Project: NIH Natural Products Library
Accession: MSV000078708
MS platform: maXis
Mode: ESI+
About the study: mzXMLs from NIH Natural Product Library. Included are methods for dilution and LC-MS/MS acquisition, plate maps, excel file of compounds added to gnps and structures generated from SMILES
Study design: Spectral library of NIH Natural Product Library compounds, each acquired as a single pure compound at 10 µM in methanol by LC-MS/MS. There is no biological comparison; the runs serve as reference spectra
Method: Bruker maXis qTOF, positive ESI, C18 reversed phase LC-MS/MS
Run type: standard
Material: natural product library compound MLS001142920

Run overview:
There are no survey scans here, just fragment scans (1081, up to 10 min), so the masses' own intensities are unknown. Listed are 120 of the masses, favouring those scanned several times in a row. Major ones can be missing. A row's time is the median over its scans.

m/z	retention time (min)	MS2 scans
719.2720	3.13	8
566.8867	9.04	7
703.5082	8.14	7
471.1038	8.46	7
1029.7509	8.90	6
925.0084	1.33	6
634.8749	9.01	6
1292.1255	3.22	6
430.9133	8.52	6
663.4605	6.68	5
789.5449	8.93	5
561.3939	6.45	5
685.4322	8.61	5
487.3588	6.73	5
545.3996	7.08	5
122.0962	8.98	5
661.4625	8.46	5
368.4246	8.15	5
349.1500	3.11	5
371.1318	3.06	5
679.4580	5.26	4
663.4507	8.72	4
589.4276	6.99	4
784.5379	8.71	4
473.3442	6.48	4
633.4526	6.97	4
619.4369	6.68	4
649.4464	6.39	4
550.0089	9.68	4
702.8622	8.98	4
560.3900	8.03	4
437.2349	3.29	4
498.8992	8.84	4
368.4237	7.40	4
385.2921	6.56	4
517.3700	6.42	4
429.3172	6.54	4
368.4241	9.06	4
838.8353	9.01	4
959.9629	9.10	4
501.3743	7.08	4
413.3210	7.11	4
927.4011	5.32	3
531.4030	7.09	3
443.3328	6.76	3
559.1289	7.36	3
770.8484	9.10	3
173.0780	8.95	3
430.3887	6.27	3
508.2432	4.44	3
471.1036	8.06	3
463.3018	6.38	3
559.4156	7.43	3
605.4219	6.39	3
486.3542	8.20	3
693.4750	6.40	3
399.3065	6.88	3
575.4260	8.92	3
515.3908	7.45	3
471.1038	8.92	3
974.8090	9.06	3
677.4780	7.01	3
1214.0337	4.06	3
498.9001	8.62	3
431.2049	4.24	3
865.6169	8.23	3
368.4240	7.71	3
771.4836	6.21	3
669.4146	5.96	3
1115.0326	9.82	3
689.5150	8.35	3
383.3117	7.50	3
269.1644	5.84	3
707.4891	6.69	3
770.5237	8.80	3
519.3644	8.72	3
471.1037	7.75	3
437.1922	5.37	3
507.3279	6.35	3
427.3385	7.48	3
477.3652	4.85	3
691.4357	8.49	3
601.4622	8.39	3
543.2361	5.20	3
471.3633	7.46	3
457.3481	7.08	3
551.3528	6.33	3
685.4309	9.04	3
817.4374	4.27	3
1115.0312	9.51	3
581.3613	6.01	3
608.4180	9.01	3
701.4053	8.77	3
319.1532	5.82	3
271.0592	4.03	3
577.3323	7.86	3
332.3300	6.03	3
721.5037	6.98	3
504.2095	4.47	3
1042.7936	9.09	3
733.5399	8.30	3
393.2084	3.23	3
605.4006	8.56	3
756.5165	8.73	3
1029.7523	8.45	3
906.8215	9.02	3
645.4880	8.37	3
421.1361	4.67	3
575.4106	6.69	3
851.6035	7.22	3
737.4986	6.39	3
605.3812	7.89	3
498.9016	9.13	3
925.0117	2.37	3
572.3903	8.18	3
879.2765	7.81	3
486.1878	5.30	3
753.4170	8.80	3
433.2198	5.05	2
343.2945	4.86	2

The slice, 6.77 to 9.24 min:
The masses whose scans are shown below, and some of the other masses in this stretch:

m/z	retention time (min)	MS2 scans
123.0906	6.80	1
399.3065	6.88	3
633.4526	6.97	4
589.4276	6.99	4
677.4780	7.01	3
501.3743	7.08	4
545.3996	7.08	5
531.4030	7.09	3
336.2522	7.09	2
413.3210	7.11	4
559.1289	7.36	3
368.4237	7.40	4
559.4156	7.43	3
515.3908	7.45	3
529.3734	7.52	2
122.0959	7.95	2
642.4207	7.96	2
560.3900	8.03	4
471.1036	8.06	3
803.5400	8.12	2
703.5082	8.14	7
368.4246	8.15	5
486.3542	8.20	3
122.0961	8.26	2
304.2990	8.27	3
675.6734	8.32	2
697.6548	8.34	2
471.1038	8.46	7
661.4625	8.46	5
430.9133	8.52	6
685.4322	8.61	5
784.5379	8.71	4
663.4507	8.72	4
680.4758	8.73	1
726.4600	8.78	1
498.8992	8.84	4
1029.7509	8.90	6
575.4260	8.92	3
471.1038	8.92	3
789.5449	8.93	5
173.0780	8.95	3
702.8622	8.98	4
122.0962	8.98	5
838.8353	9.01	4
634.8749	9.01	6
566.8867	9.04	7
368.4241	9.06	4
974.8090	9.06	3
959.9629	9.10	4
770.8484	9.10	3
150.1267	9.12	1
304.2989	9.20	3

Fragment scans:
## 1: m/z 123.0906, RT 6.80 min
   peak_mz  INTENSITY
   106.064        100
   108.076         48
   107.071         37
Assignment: Ion C7H11N2+, likely [M+H]+ of C7H10N2; structure open. Confidence 0.93.
Annotated peaks: m/z 106.064 C7H8N+ loss of NH3
Possible structures for C7H10N2 [M+H]+ (probability): 43% 2-(2-Aminoethyl)pyridine, NCCc1ccccn1 | 8% (4-methylphenyl)hydrazine, Cc1ccc(NN)cc1 | 4% cyclohepta-2,4,6-trien-1-ylhydrazine, NNC1C=CC=CC=C1 | 45% none of these

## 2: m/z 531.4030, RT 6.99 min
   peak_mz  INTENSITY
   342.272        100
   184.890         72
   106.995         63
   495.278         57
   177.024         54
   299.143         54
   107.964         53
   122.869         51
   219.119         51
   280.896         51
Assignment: Ion formula probably C33H55O5+. This scan alone may not settle the call. Some main peaks are unassigned, so the spectrum may be mixed.

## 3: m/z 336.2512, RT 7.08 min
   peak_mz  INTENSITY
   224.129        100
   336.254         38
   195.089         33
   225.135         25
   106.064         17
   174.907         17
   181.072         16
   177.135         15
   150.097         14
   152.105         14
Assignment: Ion formula probably C20H34NO3+. Confidence 0.90.
Annotated peaks: m/z 106.064 C7H8N+ | m/z 224.129 C12H18NO3+ | m/z 336.254 C20H34NO3+ (precursor)

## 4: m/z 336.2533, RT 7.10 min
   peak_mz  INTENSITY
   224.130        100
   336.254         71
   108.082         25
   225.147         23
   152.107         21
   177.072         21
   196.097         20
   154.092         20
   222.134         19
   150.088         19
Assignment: The ion is C20H34NO3+. Confidence 0.95.
Annotated peaks: m/z 108.082 C7H10N+ | m/z 152.107 C9H14NO+ | m/z 196.097 C10H14NO3+ | m/z 224.130 C12H18NO3+ | m/z 225.147 C13H21O3+ | m/z 336.254 C20H34NO3+ (precursor)

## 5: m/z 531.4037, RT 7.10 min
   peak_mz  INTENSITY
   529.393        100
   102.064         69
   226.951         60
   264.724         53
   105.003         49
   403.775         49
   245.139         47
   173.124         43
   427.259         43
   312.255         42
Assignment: Ion formula probably C33H55O5+. Some main peaks are unassigned, so the spectrum may be mixed.

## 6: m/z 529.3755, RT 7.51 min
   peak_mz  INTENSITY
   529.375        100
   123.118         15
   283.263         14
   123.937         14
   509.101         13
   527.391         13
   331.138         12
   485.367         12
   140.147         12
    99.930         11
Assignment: Fragments with one fitting formula: 123.118 C9H15+. No formula scored well. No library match.

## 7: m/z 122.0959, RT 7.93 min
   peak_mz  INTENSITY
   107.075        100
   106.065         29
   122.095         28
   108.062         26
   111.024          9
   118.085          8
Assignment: Ion C8H12N+, likely [M+H]+ of C8H11N; structure open. Confidence 0.98.
Annotated peaks: m/z 106.065 C7H8N+ loss of CH4
Possible structures for C8H11N [M+H]+ (probability): 43% N,N-Dimethylaniline, CN(C)c1ccccc1 | 7% 3,5-Xylidine, Cc1cc(C)cc(N)c1 | 6% 3,4-Dimethylaniline, Cc1ccc(N)cc1C | 5% 2,4-Dimethylaniline, Cc1ccc(N)c(C)c1 | 39% none of these

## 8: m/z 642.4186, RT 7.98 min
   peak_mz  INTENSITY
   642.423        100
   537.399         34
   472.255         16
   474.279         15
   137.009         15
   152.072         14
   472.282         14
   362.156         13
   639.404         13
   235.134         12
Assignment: No formula scored well. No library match.

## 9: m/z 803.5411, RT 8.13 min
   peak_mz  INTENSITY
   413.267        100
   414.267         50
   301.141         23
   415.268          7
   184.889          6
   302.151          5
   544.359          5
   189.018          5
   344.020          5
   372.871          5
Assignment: The ion is C48H76NaO8+. Confidence 0.96. Class: Steroids and steroid derivatives.

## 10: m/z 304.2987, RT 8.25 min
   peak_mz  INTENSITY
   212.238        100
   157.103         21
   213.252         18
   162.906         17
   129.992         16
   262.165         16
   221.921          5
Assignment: The ion is C21H38N+. Confidence 0.97.
Annotated peaks: m/z 212.238 C14H30N+ loss of C7H8

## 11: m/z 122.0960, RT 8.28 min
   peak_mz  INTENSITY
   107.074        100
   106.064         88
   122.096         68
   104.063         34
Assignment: Ion C8H12N+, likely [M+H]+ of C8H11N; structure open. Confidence 0.97.
Annotated peaks: m/z 106.064 C7H8N+ loss of CH4 | m/z 122.096 C8H12N+ (precursor)
Possible structures for C8H11N [M+H]+ (probability): 8% N,N-Dimethylaniline, CN(C)c1ccccc1 | 8% 3,5-Xylidine, Cc1cc(C)cc(N)c1 | 8% 2,4-Dimethylaniline, Cc1ccc(N)c(C)c1 | 7% 2,4,6-Trimethylpyridine, Cc1cc(C)nc(C)c1 | 69% none of these

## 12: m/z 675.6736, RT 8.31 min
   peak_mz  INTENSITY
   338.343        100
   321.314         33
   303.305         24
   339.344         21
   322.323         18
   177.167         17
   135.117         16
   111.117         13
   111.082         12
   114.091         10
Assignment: The ion is C44H87N2O2+. Confidence 0.99. Class: Fatty Acyls.
Annotated peaks: m/z 111.082 C7H11O+ | m/z 111.117 C8H15+ | m/z 114.091 C6H12NO+ | m/z 135.117 C10H15+ | m/z 303.305 C22H39+ | m/z 321.314 C22H41O+ | m/z 338.343 C22H44NO+

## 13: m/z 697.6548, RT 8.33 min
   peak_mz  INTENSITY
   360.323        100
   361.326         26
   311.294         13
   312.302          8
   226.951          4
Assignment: The ion is C44H86N2NaO2+. Another ion of the same compound would help confirm this. Confidence 0.94.
Annotated peaks: m/z 311.294 C20H39O2+

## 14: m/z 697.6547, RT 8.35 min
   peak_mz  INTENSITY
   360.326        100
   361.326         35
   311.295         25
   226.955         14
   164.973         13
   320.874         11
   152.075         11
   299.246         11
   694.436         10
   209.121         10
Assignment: The ion is C44H86N2NaO2+. Another ion of the same compound would help confirm this. Confidence 0.93.
Annotated peaks: m/z 311.295 C20H39O2+

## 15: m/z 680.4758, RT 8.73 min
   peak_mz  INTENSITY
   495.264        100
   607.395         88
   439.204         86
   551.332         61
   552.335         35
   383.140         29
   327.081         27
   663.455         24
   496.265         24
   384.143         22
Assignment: [M+NH4]+ of C42H63O4P, probably Tris(2,4-di-tert-butylphenyl)phosphate, CC(C)(C)c1ccc(OP(=O)(Oc2ccc(C(C)(C)C)cc2C(C)(C)C)Oc2ccc(C(C)(C)C)cc2C(C)(C)C)c(C(C)(C)C)c1. Confidence 0.80. Class: Organic phosphoric acids and derivatives.
Annotated peaks: m/z 383.140 C22H24O4P+ | m/z 439.204 C26H32O4P+ | m/z 495.264 C30H40O4P+ | m/z 551.332 C34H48O4P+ | m/z 607.395 C38H56O4P+ loss of C4H11N | m/z 663.455 C42H64O4P+ loss of NH3
Possible structures for C42H63O4P [M+NH4]+ (probability): 80% Tris(2,4-di-tert-butylphenyl)phosphate, CC(C)(C)c1ccc(OP(=O)(Oc2ccc(C(C)(C)C)cc2C(C)(C)C)Oc2ccc(C(C)(C)C)cc2C(C)(C)C)c(C(C)(C)C)c1 | 20% none of these

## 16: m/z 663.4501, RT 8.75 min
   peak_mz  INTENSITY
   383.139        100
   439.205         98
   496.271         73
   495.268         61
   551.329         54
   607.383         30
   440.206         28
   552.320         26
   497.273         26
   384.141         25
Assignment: Appears at about the same time as scan 15, and together they fit one molecule, C42H63O4P, as [M+NH4]+ there and [M+H]+ here. That would make the ion C42H64O4P+.
Annotated peaks: m/z 383.139 C22H24O4P+ | m/z 439.205 C26H32O4P+ | m/z 495.268 C30H40O4P+ | m/z 551.329 C34H48O4P+
Possible structures for C42H63O4P [M+H]+ (probability): 20% Tris(2,4-di-tert-butylphenyl)phosphate, CC(C)(C)c1ccc(OP(=O)(Oc2ccc(C(C)(C)C)cc2C(C)(C)C)Oc2ccc(C(C)(C)C)cc2C(C)(C)C)c(C(C)(C)C)c1 | 80% none of these

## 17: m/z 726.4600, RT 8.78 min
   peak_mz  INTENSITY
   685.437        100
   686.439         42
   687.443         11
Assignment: Formula candidates: C35H68NO14+, score 0.13; C42H64NO9+, score 0.08. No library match.

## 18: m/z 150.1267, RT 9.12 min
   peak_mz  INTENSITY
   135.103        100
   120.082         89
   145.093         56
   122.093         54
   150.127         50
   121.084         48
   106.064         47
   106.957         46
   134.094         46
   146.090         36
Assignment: Ion formula probably C10H16N+. Some main peaks are unassigned, so the spectrum may be mixed.

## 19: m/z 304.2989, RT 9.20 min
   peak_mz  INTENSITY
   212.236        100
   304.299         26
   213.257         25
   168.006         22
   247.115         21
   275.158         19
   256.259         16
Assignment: The ion is C21H38N+. Confidence 0.97. Class: Benzene and substituted derivatives.
Annotated peaks: m/z 212.236 C14H30N+ loss of C7H8 | m/z 213.257 C15H33+ loss of C6H5N | m/z 304.299 C21H38N+ (precursor)

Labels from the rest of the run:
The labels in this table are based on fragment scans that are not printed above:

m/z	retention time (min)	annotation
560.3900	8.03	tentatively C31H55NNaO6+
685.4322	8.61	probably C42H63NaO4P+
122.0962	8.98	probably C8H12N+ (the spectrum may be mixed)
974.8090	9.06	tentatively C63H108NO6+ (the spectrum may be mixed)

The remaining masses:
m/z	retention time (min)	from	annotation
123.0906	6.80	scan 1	probably C7H10N2 [M+H]+
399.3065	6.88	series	probably an ethoxylated polymer, in a series with steps of C2H4O
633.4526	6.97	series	probably an ethoxylated polymer, in a series with steps of C2H4O
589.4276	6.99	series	probably an ethoxylated polymer, in a series with steps of C2H4O
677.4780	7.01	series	probably an ethoxylated polymer, in a series with steps of C2H4O
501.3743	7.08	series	probably an ethoxylated polymer, in a series with steps of C2H4O
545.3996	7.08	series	probably an ethoxylated polymer, in a series with steps of C2H4O
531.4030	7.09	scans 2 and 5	tentatively C33H55O5+ (the spectrum may be mixed)
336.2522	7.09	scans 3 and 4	tentatively C20H34NO3+
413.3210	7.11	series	probably an ethoxylated polymer, in a series with steps of C2H4O
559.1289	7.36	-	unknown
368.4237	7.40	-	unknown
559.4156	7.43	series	probably an ethoxylated polymer, in a series with steps of C2H4O
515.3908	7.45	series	probably an ethoxylated polymer, in a series with steps of C2H4O
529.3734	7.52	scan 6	unknown
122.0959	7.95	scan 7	probably C8H11N [M+H]+
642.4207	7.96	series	probably an ethoxylated polymer, in a series with steps of C2H4O
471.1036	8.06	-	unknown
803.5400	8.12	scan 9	C48H76NaO8+
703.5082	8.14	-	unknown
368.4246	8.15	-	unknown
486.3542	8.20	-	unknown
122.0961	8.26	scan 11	probably C8H11N [M+H]+
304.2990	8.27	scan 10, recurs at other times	C21H38N+ (perhaps background, or a peak's tail)
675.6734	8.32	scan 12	C44H87N2O2+
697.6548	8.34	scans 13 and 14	probably C44H86N2NaO2+
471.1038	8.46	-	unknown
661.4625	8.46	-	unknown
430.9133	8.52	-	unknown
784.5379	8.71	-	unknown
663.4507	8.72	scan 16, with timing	probably [M+H]+ of the molecule that gives 680.4758 (likely Tris(2,4-di-tert-butylphenyl)phosphate), usually a lab contaminant
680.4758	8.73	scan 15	likely Tris(2,4-di-tert-butylphenyl)phosphate, C42H63O4P [M+NH4]+, usually a lab contaminant
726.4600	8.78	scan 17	unknown
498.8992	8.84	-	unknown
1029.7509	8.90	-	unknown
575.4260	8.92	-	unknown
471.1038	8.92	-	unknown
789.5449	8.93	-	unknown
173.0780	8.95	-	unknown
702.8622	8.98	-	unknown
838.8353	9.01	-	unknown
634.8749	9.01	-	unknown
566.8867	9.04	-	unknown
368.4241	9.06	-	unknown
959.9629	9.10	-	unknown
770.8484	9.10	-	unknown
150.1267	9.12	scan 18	tentatively C10H16N+ (the spectrum may be mixed)
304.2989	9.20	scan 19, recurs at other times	C21H38N+ (perhaps background, or a peak's tail)

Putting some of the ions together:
- At 8.73 min, 2 masses probably come from one molecule, likely Tris(2,4-di-tert-butylphenyl)phosphate (C42H63O4P), usually a lab contaminant: 680.4758 [M+NH4]+ and 663.4507 [M+H]+.